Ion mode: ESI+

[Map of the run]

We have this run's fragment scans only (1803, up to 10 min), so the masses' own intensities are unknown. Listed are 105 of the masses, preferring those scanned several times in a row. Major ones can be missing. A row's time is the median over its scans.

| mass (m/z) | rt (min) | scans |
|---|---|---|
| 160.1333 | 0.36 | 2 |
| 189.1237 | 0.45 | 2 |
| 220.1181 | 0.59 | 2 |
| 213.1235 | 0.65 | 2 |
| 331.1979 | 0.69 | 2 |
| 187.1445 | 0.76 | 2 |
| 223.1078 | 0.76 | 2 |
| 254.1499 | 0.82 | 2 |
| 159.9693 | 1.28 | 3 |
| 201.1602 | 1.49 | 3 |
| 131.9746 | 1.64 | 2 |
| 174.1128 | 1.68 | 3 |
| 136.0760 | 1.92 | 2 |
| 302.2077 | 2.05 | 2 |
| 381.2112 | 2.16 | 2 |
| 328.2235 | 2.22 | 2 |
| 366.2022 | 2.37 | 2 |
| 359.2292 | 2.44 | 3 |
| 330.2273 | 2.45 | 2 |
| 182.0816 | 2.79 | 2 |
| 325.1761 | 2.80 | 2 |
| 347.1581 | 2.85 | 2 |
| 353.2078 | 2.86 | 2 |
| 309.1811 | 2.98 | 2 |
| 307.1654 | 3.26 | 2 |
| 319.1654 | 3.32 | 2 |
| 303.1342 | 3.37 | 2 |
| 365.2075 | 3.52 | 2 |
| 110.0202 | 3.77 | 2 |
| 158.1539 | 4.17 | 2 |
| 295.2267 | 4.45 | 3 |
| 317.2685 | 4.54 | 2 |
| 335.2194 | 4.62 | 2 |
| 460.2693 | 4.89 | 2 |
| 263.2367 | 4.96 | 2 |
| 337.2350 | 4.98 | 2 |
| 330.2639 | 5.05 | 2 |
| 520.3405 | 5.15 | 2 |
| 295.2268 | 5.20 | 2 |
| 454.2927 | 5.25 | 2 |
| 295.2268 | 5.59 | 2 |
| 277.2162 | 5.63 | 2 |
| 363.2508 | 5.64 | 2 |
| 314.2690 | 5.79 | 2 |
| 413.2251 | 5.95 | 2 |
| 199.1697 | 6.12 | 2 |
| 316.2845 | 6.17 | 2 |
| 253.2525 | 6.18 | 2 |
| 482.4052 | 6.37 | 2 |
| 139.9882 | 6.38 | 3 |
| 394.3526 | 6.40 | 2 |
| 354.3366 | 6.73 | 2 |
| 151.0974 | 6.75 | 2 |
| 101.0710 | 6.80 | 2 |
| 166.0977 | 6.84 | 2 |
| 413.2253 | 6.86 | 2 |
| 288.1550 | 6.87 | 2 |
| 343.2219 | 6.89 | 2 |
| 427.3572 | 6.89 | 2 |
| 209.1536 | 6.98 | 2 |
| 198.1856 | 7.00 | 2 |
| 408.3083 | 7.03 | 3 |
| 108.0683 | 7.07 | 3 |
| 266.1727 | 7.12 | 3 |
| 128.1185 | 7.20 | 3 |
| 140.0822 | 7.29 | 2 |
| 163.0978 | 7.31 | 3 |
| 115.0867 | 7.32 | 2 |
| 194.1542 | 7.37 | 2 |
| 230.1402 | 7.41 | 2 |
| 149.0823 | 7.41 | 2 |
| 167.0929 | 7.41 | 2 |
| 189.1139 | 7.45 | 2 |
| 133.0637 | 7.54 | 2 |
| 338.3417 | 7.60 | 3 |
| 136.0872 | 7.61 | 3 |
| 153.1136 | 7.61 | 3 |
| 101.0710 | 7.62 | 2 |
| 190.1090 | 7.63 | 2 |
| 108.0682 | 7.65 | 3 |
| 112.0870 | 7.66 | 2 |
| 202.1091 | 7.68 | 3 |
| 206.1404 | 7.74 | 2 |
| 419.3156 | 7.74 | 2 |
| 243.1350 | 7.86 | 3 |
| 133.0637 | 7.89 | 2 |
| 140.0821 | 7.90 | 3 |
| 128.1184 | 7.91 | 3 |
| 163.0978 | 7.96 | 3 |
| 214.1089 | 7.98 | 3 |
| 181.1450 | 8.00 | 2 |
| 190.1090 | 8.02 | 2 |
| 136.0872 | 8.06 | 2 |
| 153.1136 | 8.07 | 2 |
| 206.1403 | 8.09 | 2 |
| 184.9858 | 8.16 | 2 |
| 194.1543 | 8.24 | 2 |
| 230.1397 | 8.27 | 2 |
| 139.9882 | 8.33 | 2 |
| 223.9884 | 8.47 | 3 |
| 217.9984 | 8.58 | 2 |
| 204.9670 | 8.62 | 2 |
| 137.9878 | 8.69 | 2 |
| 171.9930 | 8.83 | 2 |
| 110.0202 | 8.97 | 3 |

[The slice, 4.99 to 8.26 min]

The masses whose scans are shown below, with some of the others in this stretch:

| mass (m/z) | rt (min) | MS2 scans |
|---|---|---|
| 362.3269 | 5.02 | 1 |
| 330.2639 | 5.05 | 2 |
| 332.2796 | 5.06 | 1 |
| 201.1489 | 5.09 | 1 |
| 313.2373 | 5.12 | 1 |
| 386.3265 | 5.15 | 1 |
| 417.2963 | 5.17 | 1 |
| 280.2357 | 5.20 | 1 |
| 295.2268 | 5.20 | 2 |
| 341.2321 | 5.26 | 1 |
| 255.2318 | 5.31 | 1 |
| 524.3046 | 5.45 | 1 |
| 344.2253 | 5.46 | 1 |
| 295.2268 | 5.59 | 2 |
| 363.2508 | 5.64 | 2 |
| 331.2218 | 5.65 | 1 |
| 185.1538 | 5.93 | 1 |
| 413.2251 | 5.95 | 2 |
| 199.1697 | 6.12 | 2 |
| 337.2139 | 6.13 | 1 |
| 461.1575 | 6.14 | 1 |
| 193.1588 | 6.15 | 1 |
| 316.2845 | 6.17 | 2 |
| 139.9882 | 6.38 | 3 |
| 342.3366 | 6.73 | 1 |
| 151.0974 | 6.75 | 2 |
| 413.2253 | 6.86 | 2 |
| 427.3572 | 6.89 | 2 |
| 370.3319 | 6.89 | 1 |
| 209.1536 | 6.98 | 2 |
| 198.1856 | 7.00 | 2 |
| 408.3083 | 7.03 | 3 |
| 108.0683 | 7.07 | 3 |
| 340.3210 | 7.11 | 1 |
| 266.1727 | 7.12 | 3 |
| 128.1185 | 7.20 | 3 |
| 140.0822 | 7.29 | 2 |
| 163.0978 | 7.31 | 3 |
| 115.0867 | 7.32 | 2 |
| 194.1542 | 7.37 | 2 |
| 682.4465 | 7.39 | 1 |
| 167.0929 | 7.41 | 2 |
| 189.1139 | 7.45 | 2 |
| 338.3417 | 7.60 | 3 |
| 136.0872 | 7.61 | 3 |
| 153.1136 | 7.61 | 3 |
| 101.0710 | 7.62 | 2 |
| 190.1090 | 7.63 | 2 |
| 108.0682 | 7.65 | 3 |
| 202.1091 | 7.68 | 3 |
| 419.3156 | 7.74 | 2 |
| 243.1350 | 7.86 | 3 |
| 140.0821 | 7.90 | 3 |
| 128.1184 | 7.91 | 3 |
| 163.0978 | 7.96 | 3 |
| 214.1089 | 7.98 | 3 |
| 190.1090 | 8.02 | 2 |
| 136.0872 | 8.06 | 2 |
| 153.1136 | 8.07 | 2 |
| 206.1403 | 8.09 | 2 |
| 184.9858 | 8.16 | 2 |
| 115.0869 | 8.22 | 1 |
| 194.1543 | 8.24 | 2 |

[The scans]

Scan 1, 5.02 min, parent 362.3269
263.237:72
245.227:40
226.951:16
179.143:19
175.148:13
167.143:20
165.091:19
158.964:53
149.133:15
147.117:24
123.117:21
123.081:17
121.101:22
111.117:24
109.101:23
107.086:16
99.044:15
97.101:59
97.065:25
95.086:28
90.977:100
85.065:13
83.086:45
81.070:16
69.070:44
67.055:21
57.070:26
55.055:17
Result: Small ions: 97.101 C7H13+, 95.086 C7H11+, 83.086 C6H11+, 69.070 C5H9+, 57.070 C4H9+.

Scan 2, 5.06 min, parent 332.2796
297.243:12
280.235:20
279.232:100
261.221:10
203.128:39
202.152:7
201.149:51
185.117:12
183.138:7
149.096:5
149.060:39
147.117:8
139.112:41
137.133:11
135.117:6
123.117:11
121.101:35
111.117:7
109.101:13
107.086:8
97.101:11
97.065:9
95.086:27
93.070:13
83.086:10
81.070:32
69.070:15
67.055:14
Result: C18H38NO4+; most likely C18H34O4 as [M+NH4]+. No structure assigned.
Ranked candidates for C18H34O4 [M+NH4]+:
  0.05 CCCCCCC(O)CC(=O)CCCCCCCCC(=O)O (in silico)
  0.03 8-hydroxy-8-(3-octyloxiran-2-yl)octanoic acid, CCCCCCCCC1OC1C(O)CCCCCCC(=O)O
  0.92 something else

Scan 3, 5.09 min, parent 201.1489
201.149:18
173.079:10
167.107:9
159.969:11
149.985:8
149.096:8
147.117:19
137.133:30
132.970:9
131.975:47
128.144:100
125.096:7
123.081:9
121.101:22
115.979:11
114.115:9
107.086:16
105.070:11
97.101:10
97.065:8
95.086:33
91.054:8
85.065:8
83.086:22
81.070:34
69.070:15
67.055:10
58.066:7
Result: Mass differences fit 3 H2O to 147.117, CH2O2 + H2O to 137.133. C11H21O3+; most likely C11H20O3 as [M+H]+. No structure assigned.
Ranked candidates for C11H20O3 [M+H]+:
  0.13 9-acetyl pelargonic acid, CC(=O)CCCCCCCCC(=O)O
  0.87 something else

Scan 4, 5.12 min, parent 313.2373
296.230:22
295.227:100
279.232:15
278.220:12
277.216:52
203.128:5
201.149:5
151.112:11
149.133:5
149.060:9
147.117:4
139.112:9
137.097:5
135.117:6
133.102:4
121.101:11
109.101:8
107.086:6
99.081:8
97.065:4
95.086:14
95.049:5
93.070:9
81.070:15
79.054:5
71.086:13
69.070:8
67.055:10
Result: C18H33O4+; most likely C18H32O4 as [M+H]+. No structure assigned.

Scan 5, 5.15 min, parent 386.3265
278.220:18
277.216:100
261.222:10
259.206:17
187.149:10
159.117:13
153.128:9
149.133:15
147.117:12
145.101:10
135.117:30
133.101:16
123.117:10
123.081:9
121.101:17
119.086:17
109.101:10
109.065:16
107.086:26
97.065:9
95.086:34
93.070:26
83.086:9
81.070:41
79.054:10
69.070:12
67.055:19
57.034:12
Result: Ion formula C22H44NO4+; adduct and structure open. This scan alone may not settle the call.

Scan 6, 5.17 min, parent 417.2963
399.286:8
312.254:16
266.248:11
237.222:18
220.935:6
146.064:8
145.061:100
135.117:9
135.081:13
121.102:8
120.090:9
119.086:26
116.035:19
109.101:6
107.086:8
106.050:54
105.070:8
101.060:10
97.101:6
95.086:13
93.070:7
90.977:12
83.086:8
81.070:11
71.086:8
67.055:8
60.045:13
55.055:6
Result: C21H41N2O6+; most likely C21H40N2O6 as [M+H]+. No structure assigned. This scan alone may not settle the call.
Ranked candidates for C21H40N2O6 [M+H]+:
  0.12 CCCCCCCCCCCCCC(O)CC(=O)NCC(=O)NC(CO)C(=O)O (in silico)
  0.05 CC(C)CCCCCCCCCCC(O)CC(=O)NCC(=O)NC(CO)C(=O)O (in silico)
  0.83 something else

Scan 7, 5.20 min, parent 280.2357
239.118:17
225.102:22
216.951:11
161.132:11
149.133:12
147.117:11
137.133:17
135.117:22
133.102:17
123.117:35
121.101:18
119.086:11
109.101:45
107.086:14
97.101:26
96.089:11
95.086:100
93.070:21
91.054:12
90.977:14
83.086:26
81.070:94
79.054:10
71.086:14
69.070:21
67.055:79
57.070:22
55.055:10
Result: Small ions: 97.101 C7H13+, 83.086 C6H11+, 69.070 C5H9+, 67.055 C5H7+, 57.070 C4H9+.

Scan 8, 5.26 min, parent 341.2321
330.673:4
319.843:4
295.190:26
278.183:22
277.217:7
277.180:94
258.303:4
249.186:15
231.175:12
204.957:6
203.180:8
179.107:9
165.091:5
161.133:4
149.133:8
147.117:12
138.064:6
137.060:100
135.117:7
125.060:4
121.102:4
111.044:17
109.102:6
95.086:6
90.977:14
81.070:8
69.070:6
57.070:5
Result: C19H33O5+; most likely C19H32O5 as [M+H]+. No structure assigned.
Ranked candidates for C19H32O5 [M+H]+:
  0.26 COC(=O)CCCCCCCCCCC1(OC)OC(=O)C(C)=C1C
  0.03 CCOC(=O)CCCCCCCCCCC1(O)OC(=O)C(C)=C1C (in silico)
  0.71 something else

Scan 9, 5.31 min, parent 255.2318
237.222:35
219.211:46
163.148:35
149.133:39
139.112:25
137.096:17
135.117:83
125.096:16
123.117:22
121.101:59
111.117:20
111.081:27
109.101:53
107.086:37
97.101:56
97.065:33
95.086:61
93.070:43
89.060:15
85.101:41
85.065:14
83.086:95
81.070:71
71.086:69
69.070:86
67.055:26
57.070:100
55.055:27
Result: Ion formula C16H31O2+; adduct and structure open. Class: Fatty Acyls.

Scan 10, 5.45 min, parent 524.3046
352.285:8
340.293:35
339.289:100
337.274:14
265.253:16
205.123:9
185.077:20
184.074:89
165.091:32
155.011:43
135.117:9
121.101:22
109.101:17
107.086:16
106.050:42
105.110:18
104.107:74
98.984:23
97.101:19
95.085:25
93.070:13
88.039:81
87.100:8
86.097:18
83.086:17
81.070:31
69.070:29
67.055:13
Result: Small ions: 165.091 C10H13O2+, 106.050 C3H8NO3+, 104.107 C5H14NO+, 88.039 C3H6NO2+, 81.070 C6H9+. Often a marker: 104.107 (choline); isomers are possible.

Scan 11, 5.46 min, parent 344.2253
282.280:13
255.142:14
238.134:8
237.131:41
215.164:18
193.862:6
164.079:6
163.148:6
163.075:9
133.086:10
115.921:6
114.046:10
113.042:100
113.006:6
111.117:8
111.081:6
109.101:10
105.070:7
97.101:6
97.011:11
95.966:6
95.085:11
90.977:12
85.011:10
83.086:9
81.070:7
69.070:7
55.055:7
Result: Small ions: 133.086 C6H13O3+, 111.117 C8H15+, 109.101 C8H13+, 95.085 C7H11+, 83.086 C6H11+. Candidate ion formulas, none certain: C18H34NO3S+, score 0.64. Top candidate: [M+H]+ of C18H33NO3S.

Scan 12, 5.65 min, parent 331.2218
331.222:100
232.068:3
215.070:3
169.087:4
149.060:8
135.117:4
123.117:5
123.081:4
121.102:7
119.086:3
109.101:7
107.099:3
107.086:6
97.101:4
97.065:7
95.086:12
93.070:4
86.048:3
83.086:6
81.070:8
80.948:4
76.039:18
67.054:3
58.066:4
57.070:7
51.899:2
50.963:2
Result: Small ions: 121.102 C9H13+, 109.101 C8H13+, 95.086 C7H11+, 81.070 C6H9+, 76.039 C2H6NO2+.

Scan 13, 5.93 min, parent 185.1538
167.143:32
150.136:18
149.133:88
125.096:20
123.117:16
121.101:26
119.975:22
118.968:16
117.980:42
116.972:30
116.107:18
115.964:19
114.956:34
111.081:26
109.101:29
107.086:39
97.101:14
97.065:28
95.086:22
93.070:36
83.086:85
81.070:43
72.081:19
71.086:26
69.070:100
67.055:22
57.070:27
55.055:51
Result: Mass differences fit H2O to 167.143, 2 H2O to 149.133. Small ions: 167.143 C11H19O+, 83.086 C6H11+, 81.070 C6H9+, 69.070 C5H9+, 55.055 C4H7+.

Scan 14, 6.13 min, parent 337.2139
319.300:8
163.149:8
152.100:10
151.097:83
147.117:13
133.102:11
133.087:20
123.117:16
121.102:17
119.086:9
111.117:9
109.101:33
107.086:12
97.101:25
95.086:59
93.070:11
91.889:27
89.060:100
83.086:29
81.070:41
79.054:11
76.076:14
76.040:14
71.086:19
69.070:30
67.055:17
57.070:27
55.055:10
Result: Ion formula probably C21H30NaO2+.

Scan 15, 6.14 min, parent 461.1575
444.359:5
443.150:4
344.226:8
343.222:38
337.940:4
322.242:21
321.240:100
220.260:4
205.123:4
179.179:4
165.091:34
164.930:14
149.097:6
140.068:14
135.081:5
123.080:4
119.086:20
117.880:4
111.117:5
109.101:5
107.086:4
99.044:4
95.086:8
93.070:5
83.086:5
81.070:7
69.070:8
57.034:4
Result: Small ions: 149.097 C10H13O+, 119.086 C9H11+, 95.086 C7H11+, 81.070 C6H9+, 69.070 C5H9+.

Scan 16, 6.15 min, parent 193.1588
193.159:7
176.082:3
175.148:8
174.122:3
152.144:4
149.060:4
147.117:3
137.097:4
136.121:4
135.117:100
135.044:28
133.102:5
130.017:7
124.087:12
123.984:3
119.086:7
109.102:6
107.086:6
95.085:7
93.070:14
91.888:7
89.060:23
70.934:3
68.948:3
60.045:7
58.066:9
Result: Ion formula C13H21O+; adduct and structure open. Possibly formed in the source.

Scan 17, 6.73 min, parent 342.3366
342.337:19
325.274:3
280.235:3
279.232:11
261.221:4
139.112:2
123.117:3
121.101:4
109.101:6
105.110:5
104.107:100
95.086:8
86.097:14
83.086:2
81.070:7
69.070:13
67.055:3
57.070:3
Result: Level 3: related to the [M+H]+ ion of Palmitoylethanolamide, CCCCCCCCCCCCCCCC(=O)NCCO, with +C3H6 (+42.0470 Da). Formula C21H43NO2, [M+H]+. The formula is firmer than the structure.

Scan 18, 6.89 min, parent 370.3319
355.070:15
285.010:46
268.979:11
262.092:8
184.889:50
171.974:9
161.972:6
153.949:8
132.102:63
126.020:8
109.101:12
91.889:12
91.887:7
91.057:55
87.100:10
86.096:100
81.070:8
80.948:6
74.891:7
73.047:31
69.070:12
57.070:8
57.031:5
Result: Leu-C16:0, CCCCCCCCCCCCCCCC(=O)NC(CC(C)C)C(=O)O or a close isomer (C22H43NO3, [M+H]+). Some main peaks are unassigned, so the spectrum may be mixed.

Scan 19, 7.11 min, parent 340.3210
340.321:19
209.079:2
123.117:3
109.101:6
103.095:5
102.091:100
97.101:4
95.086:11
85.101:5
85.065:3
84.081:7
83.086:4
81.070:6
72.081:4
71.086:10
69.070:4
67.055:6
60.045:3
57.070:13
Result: Ion formula C21H42NO2+; adduct and structure open.

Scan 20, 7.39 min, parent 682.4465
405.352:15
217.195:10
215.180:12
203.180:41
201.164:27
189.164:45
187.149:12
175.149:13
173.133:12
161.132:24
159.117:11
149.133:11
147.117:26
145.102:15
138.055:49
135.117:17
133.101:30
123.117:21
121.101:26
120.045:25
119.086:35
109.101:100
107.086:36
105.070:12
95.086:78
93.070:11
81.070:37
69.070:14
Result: Tentatively 7-Epizucchini factor A, CC1(COC(=O)c2ccccc2)CCC2(C)CCC3(C)C4=C(CCC3(C)C2C1)C1(C)CCC(OC(=O)c2ccc(N)cc2)C(C)(C)C1CC4O or a related isomer (C44H59NO5, [M+H]+).
Ranked candidates for C44H59NO5 [M+H]+:
  0.40 7-Epizucchini factor A, CC1(COC(=O)c2ccccc2)CCC2(C)CCC3(C)C4=C(CCC3(C)C2C1)C1(C)CCC(OC(=O)c2ccc(N)cc2)C(C)(C)C1CC4O
  0.60 something else

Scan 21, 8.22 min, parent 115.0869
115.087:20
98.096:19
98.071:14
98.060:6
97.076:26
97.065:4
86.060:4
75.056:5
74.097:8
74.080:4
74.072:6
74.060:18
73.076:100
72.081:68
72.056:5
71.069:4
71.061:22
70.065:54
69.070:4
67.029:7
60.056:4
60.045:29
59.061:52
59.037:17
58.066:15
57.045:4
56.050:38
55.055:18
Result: Mass differences fit H2O to 97.076, C2H2O to 73.076, HNCO to 72.081, CH3NO to 70.065. C5H11N2O+; most likely C5H10N2O as [M+H]+. No structure assigned.

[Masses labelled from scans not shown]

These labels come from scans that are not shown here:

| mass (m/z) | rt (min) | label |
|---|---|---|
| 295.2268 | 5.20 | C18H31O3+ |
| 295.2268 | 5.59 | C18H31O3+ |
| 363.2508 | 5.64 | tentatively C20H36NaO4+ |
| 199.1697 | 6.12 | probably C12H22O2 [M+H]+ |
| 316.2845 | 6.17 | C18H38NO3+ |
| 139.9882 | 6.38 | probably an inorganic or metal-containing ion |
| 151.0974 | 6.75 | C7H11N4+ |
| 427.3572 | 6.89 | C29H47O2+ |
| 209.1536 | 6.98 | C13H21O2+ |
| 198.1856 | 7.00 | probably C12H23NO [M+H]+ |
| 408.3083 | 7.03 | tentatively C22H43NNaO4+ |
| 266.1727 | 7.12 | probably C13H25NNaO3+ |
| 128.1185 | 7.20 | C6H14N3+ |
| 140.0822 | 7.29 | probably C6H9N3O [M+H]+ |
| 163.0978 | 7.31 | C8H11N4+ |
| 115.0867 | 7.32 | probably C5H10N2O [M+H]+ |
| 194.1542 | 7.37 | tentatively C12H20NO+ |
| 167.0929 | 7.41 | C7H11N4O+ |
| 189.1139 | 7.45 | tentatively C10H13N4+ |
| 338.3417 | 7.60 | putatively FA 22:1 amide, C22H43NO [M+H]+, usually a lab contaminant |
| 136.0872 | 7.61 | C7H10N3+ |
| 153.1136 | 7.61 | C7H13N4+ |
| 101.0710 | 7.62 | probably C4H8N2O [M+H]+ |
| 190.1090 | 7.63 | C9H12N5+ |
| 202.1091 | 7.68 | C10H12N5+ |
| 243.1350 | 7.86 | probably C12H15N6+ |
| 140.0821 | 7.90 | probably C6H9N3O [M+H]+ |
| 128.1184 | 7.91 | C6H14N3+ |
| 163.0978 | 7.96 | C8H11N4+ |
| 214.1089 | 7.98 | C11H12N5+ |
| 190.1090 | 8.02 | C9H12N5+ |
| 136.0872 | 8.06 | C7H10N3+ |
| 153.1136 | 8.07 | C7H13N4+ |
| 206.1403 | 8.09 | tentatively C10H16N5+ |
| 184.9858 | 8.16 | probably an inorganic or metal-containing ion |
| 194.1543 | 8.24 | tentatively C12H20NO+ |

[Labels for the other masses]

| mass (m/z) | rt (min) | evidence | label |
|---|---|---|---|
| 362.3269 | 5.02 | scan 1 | no label |
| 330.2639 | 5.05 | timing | probably [M+NH4]+ of the molecule that gives 313.2373 (C18H32O4) |
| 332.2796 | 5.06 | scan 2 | probably C18H34O4 [M+NH4]+ |
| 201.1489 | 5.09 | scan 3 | probably C11H20O3 [M+H]+ |
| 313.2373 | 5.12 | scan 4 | probably C18H32O4 [M+H]+ |
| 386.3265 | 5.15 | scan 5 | probably C22H44NO4+ |
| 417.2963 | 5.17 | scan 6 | probably C21H40N2O6 [M+H]+ |
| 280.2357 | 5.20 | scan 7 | no label |
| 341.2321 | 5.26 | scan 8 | probably C19H32O5 [M+H]+ |
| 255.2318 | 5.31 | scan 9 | C16H31O2+ |
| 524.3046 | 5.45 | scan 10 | no label |
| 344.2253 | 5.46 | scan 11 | no label |
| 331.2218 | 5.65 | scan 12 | no label |
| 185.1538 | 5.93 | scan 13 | no label |
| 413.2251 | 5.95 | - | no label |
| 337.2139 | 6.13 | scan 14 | tentatively C21H30NaO2+ |
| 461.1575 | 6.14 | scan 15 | no label |
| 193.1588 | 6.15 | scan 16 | C13H21O+ |
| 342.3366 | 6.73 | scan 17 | probably C21H43NO2 [M+H]+ |
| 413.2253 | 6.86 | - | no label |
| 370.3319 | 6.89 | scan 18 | likely Leu-C16:0 or an isomer, C22H43NO3 [M+H]+ (the spectrum may be mixed) |
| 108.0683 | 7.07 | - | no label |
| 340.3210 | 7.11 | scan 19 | C21H42NO2+ |
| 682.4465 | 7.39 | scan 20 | tentatively 7-Epizucchini factor A or an isomer, C44H59NO5 [M+H]+ |
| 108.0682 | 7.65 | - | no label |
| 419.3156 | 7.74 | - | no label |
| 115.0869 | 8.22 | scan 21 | probably C5H10N2O [M+H]+ |

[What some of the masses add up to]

- At 5.12 min, 2 masses probably come from one molecule, C18H32O4: 313.2373 [M+H]+ and 330.2639 [M+NH4]+.